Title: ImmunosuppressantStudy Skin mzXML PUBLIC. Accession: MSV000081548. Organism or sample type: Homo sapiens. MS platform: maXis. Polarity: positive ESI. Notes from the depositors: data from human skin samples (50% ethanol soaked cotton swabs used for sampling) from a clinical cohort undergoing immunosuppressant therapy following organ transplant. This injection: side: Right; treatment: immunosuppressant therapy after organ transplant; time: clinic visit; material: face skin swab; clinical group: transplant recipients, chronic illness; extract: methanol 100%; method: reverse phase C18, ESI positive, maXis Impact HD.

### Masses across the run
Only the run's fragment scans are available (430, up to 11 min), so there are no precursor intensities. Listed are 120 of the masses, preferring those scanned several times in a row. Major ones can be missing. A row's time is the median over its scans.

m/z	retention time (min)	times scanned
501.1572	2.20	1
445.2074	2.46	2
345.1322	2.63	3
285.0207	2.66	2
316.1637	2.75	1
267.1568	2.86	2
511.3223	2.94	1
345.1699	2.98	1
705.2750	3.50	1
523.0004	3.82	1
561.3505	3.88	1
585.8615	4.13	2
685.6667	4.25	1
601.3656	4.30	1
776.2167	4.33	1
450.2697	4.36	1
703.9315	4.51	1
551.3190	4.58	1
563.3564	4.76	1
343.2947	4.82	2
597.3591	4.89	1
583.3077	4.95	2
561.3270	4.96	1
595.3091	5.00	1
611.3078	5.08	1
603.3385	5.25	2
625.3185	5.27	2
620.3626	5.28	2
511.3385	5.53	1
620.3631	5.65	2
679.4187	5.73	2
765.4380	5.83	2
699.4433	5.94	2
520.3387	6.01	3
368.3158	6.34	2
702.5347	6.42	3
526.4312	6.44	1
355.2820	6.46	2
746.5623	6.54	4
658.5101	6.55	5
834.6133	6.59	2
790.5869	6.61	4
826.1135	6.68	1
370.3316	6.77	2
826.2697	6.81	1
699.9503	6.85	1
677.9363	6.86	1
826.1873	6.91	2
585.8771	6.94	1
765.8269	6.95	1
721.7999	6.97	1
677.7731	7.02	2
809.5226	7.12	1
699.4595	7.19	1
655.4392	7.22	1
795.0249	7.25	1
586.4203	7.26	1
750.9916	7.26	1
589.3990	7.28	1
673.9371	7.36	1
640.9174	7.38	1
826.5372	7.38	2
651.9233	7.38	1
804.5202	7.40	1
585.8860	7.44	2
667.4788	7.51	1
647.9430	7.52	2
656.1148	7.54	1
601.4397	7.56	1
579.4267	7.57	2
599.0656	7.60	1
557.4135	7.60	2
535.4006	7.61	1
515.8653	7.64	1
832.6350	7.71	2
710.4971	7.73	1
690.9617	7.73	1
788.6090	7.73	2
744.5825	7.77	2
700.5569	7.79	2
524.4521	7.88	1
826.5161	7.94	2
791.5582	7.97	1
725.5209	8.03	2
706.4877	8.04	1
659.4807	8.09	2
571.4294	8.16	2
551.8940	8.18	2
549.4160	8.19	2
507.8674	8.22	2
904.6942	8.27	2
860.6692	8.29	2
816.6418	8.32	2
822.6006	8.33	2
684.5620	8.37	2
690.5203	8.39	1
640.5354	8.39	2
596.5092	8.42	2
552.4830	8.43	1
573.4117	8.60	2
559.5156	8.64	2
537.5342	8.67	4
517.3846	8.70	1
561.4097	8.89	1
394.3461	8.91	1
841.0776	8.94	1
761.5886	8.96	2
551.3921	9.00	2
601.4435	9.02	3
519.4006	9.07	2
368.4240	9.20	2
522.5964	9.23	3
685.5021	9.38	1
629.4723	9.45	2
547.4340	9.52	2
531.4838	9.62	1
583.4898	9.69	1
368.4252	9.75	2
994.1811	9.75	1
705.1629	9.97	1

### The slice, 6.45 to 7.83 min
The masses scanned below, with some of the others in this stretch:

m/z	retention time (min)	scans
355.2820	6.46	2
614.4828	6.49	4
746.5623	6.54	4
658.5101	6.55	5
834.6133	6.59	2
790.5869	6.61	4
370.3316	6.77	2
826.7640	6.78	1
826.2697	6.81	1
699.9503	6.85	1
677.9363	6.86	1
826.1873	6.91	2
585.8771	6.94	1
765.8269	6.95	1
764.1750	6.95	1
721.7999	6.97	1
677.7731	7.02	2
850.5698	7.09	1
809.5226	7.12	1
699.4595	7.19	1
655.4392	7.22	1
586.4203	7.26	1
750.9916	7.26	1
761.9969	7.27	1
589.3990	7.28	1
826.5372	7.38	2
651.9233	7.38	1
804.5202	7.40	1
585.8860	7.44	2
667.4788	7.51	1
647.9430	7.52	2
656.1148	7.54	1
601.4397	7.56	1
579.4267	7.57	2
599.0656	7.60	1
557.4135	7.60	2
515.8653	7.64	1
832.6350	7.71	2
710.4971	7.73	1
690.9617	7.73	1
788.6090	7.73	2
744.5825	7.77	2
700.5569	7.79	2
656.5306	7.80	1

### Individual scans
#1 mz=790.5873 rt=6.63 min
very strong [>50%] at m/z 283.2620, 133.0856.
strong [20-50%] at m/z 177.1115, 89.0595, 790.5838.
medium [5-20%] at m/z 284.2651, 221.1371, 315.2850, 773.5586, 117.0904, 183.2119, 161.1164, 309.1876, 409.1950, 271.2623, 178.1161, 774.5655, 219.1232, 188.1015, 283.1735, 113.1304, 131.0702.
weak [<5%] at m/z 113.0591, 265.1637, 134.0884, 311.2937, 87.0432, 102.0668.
Tentatively CCCCCCCCCCCCCOCCOCCOCCOCCOCCOCCOCCOCCOCCOCCOCCOCCOCCO or a related isomer (C39H80O14, [M+NH4]+). Likely class: Organooxygen compounds.
Peaks:
87.0432 C4H7O2+
89.0595 C4H9O2+
113.0591 C6H9O2+
117.0904 C6H13O2+
131.0702 C6H11O3+
161.1164 C8H17O3+
183.2119 C13H27+
219.1232 C10H19O5+
265.1637 C12H25O6+
271.2623 C17H35O2+
283.1735 C12H27O7+
283.2620 C18H35O2+
311.2937 C20H39O2+
773.5586 C39H81O14+ (loss of NH3)
790.5838 precursor
Chance of each structure for C39H80O14 [M+NH4]+:
CCCCCCCCCCCCCOCCOCCOCCOCCOCCOCCOCCOCCOCCOCCOCCOCCOCCO: 41%
CC(C)CCCCCCCCCCOCCOCCOCCOCCOCCOCCOCCOCCOCCOCCOCCOCCOCCO: 5%
other: 54%

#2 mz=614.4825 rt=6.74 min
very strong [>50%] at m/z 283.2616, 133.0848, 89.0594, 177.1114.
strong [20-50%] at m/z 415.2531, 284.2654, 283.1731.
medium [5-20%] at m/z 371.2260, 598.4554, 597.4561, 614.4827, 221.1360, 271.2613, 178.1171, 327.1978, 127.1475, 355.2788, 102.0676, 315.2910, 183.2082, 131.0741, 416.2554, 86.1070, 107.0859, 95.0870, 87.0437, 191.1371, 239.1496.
Likely formula C31H64O10 ([M+NH4]+, ion C31H68NO10+). Likely class: Organooxygen compounds.
Peaks:
87.0437 C4H7O2+
89.0594 C4H9O2+
107.0859 C8H11+
127.1475 C9H19+
239.1496 C10H23O6+
283.2616 C18H35O2+
315.2910 C19H39O3+
371.2260 C16H35O9+
415.2531 C18H39O10+ (loss of C13H29N)
597.4561 C31H65O10+ (loss of NH3)
598.4554 C30H64NO10+ (loss of CH4)
614.4827 precursor
Chance of each structure for C31H64O10 [M+NH4]+:
CCCCCCCCCCCCCOCCOCCOCCOCCOCCOCCOCCOCCOCCO: 41%
CC(C)CCCCCCCCCCOCCOCCOCCOCCOCCOCCOCCOCCOCCO: 7%
other: 52%

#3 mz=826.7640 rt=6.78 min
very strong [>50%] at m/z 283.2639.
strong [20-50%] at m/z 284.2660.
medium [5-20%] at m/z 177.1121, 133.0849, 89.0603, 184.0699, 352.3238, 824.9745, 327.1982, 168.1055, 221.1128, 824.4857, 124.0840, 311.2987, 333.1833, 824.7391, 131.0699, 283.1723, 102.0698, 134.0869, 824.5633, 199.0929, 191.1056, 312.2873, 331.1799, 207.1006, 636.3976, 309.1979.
Low-mass fragments fit 89.0603 C4H9O2+. Often a marker: 89.0603 (polyethylene glycol unit); isomers are possible.

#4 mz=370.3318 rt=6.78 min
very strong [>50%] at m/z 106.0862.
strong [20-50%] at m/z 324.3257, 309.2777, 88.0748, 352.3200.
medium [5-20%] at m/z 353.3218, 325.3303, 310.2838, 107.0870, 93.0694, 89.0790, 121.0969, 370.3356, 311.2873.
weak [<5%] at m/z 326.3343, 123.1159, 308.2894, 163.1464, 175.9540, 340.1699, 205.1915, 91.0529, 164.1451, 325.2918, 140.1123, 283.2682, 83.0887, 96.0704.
Tentatively the lipid FA 18:1 amide of diethanolamine (C22H43NO3, [M+H]+).
Peaks:
88.0748 C4H10NO+
93.0694 C7H9+
106.0862 C4H12NO2+
123.1159 C9H15+
309.2777 C20H37O2+ (loss of C2H7NO)
324.3257 C21H42NO+ (loss of CH2O2)
352.3200 C22H42NO2+ (loss of H2O)
370.3356 precursor

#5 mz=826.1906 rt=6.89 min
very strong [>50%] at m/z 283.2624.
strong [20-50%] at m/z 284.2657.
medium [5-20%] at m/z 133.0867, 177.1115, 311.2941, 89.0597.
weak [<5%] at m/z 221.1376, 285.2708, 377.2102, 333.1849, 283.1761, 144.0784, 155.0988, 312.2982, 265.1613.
Low-mass fragments fit 89.0597 C4H9O2+.

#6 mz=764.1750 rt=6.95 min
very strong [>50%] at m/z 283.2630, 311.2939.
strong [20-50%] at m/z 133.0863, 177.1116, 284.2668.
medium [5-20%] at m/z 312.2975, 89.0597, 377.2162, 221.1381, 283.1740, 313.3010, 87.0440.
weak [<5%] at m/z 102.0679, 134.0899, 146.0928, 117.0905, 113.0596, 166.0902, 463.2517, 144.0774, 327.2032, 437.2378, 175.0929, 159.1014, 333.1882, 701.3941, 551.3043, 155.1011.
Low-mass fragments fit 89.0597 C4H9O2+, 87.0440 C4H7O2+.

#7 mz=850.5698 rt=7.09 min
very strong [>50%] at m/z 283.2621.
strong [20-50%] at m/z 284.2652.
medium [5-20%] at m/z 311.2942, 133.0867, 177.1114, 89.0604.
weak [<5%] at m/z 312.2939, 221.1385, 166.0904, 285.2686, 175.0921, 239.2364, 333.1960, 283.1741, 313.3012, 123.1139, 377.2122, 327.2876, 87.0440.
Low-mass fragments fit 89.0604 C4H9O2+.

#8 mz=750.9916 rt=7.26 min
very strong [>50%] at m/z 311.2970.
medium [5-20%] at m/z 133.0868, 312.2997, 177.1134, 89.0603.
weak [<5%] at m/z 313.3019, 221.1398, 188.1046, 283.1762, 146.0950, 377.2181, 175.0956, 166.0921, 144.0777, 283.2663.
Low-mass fragments fit 89.0603 C4H9O2+.

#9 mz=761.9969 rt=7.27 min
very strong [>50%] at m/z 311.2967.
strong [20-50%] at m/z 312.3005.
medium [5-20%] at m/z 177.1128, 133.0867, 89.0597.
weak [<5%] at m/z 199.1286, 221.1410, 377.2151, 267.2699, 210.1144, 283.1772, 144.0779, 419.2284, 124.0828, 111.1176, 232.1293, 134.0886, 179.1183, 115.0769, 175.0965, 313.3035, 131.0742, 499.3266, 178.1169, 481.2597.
Low-mass fragments fit 89.0597 C4H9O2+.

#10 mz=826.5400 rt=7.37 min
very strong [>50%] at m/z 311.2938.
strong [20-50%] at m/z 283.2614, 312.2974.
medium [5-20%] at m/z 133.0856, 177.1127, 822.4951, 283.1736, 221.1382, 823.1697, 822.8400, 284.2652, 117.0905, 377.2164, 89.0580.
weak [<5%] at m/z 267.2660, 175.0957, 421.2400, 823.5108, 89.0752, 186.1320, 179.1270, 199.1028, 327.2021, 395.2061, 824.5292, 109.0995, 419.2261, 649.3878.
Tentatively the lipid PC 40:9;O (C48H78NO9P, [M+H-H2O]+). This scan alone may not settle the call.
Peaks:
117.0905 C6H13O2+
175.0957 C8H15O4+
311.2938 C20H39O2+

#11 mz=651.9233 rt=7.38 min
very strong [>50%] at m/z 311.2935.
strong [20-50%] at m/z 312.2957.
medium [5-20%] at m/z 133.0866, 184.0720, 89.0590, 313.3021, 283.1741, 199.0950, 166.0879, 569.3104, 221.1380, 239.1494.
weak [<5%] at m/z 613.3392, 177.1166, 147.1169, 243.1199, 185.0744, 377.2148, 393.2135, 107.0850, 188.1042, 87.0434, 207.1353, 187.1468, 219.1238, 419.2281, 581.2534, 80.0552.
Low-mass fragments fit 89.0590 C4H9O2+.

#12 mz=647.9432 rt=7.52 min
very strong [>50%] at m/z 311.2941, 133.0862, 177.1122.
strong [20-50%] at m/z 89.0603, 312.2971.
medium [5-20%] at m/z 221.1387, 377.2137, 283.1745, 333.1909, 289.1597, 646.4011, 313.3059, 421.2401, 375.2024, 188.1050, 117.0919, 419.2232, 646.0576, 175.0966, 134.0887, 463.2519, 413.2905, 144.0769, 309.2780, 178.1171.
Low-mass fragments fit 117.0919 C6H13O2+, 89.0603 C4H9O2+. Often a marker: 89.0603 (polyethylene glycol unit); isomers are possible.

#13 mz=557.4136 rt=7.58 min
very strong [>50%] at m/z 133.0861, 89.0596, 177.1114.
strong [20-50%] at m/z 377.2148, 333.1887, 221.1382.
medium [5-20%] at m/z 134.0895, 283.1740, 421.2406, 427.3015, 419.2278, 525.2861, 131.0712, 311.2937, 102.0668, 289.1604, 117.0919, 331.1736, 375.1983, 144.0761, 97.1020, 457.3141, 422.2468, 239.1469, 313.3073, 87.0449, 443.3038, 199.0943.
Low-mass fragments fit 144.0761 C5H10N3O2+, 131.0712 C6H11O3+, 117.0919 C6H13O2+, 97.1020 C7H13+, 89.0596 C4H9O2+, 87.0449 C4H7O2+. Often a marker: 89.0596 (polyethylene glycol unit); isomers are possible.

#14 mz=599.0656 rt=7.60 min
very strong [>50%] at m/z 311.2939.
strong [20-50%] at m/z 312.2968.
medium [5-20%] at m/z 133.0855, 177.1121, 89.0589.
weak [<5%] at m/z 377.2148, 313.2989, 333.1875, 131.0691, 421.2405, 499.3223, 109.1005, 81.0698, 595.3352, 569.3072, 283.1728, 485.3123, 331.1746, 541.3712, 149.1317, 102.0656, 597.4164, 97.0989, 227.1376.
Best ion formula, uncertain: C27H19O16+. Some main peaks are unassigned, so the spectrum may be mixed.

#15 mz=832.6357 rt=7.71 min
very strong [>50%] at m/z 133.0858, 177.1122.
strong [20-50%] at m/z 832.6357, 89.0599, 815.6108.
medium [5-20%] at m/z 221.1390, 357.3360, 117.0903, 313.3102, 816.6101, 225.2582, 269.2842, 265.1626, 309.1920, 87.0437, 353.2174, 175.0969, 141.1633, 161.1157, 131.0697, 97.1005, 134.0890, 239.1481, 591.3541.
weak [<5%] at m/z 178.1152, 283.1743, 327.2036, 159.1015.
Likely formula C42H86O14 ([M+NH4]+, ion C42H90NO14+). Likely class: Organooxygen compounds.
Peaks:
87.0437 C4H7O2+
89.0599 C4H9O2+
97.1005 C7H13+
117.0903 C6H13O2+
131.0697 C6H11O3+
141.1633 C10H21+
159.1015 C8H15O3+
175.0969 C8H15O4+
225.2582 C16H33+
239.1481 C10H23O6+
269.2842 C18H37O+
283.1743 C12H27O7+
309.1920 C14H29O7+
313.3102 C20H41O2+
353.2174 C16H33O8+
357.3360 C22H45O3+
815.6108 C42H87O14+ (loss of NH3)
832.6357 precursor

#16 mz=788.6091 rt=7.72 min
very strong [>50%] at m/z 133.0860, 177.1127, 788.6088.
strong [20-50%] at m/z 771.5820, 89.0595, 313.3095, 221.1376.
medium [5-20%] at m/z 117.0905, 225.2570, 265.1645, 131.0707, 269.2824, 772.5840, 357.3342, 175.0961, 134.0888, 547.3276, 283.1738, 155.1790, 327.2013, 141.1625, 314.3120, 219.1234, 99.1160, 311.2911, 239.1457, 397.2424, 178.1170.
Tentatively CCCCCCCCCCCCCCCCOCCOCCOCCOCCOCCOCCOCCOCCOCCOCCOCCOCCO or a related isomer (C40H82O13, [M+NH4]+).
Peaks:
89.0595 C4H9O2+
99.1160 C7H15+
117.0905 C6H13O2+
131.0707 C6H11O3+
155.1790 C11H23+
175.0961 C8H15O4+
219.1234 C10H19O5+
225.2570 C16H33+
265.1645 C12H25O6+
269.2824 C18H37O+
283.1738 C12H27O7+
313.3095 C20H41O2+
327.2013 C14H31O8+
357.3342 C22H45O3+
397.2424 C18H37O9+
771.5820 C40H83O13+ (loss of NH3)
788.6088 precursor
Chance of each structure for C40H82O13 [M+NH4]+:
CCCCCCCCCCCCCCCCOCCOCCOCCOCCOCCOCCOCCOCCOCCOCCOCCOCCO: 35%
CCCCCCCCCCCCC(CC)COCCOCCOCCOCCOCCOCCOCCOCCOCCOCCOCCOCCO: 3%
other: 62%

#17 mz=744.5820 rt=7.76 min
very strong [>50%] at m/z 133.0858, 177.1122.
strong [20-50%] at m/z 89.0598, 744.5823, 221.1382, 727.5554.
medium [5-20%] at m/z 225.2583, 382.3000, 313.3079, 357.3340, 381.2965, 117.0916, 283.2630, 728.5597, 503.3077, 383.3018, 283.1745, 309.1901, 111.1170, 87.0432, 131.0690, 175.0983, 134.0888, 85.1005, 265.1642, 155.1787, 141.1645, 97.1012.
Likely formula C38H78O12 ([M+NH4]+, ion C38H82NO12+).
Peaks:
85.1005 C6H13+
87.0432 C4H7O2+
89.0598 C4H9O2+
97.1012 C7H13+
111.1170 C8H15+
117.0916 C6H13O2+
141.1645 C10H21+
155.1787 C11H23+
225.2583 C16H33+
265.1642 C12H25O6+
283.1745 C12H27O7+
283.2630 C18H35O2+
309.1901 C14H29O7+
503.3077 C22H47O12+
727.5554 C38H79O12+ (loss of NH3)
744.5823 precursor
Chance of each structure for C38H78O12 [M+NH4]+:
CCCCCCCCCCCCCCCCOCCOCCOCCOCCOCCOCCOCCOCCOCCOCCOCCO: 43%
other: 57%

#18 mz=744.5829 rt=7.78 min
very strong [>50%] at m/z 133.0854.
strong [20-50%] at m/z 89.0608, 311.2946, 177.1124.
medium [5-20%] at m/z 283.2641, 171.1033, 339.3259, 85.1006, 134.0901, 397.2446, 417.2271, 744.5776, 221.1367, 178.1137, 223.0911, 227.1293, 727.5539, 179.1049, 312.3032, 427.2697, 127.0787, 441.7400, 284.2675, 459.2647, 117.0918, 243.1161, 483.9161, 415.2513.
Best ion formula, uncertain: C38H82NO12+. Likely class: Organooxygen compounds.
Peaks:
85.1006 C6H13+
89.0608 C4H9O2+
117.0918 C6H13O2+
171.1033 C12H13N+•
227.1293 C12H19O4+
243.1161 C19H15+
283.2641 C18H35O2+
311.2946 C20H39O2+
339.3259 C22H43O2+
397.2446 C18H37O9+
415.2513 C18H39O10+
727.5539 C38H79O12+ (loss of NH3)
744.5776 precursor
Chance of each structure for C38H78O12 [M+NH4]+:
CCCCCCCCCCCCCCCCOCCOCCOCCOCCOCCOCCOCCOCCOCCOCCOCCO: 15%
other: 85%

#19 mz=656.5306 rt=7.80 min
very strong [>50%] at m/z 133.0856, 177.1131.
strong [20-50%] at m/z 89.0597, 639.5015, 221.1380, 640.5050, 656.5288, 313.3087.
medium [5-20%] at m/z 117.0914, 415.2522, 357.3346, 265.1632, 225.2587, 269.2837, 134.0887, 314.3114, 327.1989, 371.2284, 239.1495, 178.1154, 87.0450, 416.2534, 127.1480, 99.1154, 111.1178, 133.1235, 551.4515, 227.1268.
Level 3: related to the [M+NH4]+ ion of Polidocanol, CCCCCCCCCCCCOCCOCCOCCOCCOCCOCCOCCOCCOCCO, with +C4H8 (+56.0626 Da). Ion C34H74NO10+, neutral C34H70O10. The formula is firmer than the structure.
Peaks:
87.0450 C4H7O2+
111.1178 C8H15+
117.0914 C6H13O2+
127.1480 C9H19+
225.2587 C16H33+
239.1495 C10H23O6+
265.1632 C12H25O6+
269.2837 C18H37O+
313.3087 C20H41O2+
357.3346 C22H45O3+
371.2284 C16H35O9+
415.2522 C18H39O10+
639.5015 C34H71O10+ (loss of NH3)
656.5288 precursor

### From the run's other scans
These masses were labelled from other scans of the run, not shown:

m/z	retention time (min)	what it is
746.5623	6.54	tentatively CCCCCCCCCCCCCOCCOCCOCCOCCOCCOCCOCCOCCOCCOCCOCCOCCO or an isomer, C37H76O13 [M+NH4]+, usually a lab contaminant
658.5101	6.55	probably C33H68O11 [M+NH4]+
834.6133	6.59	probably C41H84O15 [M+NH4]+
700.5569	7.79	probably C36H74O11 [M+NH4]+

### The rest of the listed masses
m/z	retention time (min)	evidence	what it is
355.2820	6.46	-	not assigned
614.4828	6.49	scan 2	probably C31H64O10 [M+NH4]+
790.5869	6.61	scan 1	tentatively CCCCCCCCCCCCCOCCOCCOCCOCCOCCOCCOCCOCCOCCOCCOCCOCCOCCO or an isomer, C39H80O14 [M+NH4]+, usually a lab contaminant
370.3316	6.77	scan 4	tentatively FA 18:1 amide of diethanolamine, C22H43NO3 [M+H]+, usually a lab contaminant
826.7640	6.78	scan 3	not assigned
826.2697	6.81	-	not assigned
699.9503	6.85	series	likely a PEG-type polymer or detergent, in a series 44.026 Da apart in neutral mass
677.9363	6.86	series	likely a PEG-type polymer or detergent, in a series 44.026 Da apart in neutral mass
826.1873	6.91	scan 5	not assigned
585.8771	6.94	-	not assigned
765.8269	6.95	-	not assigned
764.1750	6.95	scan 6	not assigned
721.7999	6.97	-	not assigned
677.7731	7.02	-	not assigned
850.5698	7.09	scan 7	not assigned
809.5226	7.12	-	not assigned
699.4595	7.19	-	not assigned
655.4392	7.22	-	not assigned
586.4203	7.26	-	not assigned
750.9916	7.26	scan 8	not assigned
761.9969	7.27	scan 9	not assigned
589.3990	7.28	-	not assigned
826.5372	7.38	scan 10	tentatively PC 40:9;O, C48H78NO9P [M+H-H2O]+
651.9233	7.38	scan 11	not assigned
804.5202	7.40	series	likely a PEG-type polymer or detergent, in a series 44.026 Da apart in neutral mass
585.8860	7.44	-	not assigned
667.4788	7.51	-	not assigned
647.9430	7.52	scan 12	not assigned
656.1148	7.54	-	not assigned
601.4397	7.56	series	likely a PEG-type polymer or detergent, in a series 44.026 Da apart in neutral mass
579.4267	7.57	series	likely a PEG-type polymer or detergent, in a series 44.026 Da apart in neutral mass
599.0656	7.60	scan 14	tentatively C27H19O16+ (the spectrum may be mixed)
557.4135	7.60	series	likely a PEG-type polymer or detergent, in a series 44.026 Da apart in neutral mass
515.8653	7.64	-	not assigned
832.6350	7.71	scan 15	probably C42H86O14 [M+NH4]+
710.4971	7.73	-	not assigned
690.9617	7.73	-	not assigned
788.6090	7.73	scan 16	tentatively CCCCCCCCCCCCCCCCOCCOCCOCCOCCOCCOCCOCCOCCOCCOCCOCCOCCO or an isomer, C40H82O13 [M+NH4]+, usually a lab contaminant
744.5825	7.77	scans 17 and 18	probably C38H78O12 [M+NH4]+
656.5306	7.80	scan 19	probably C34H70O10 [M+NH4]+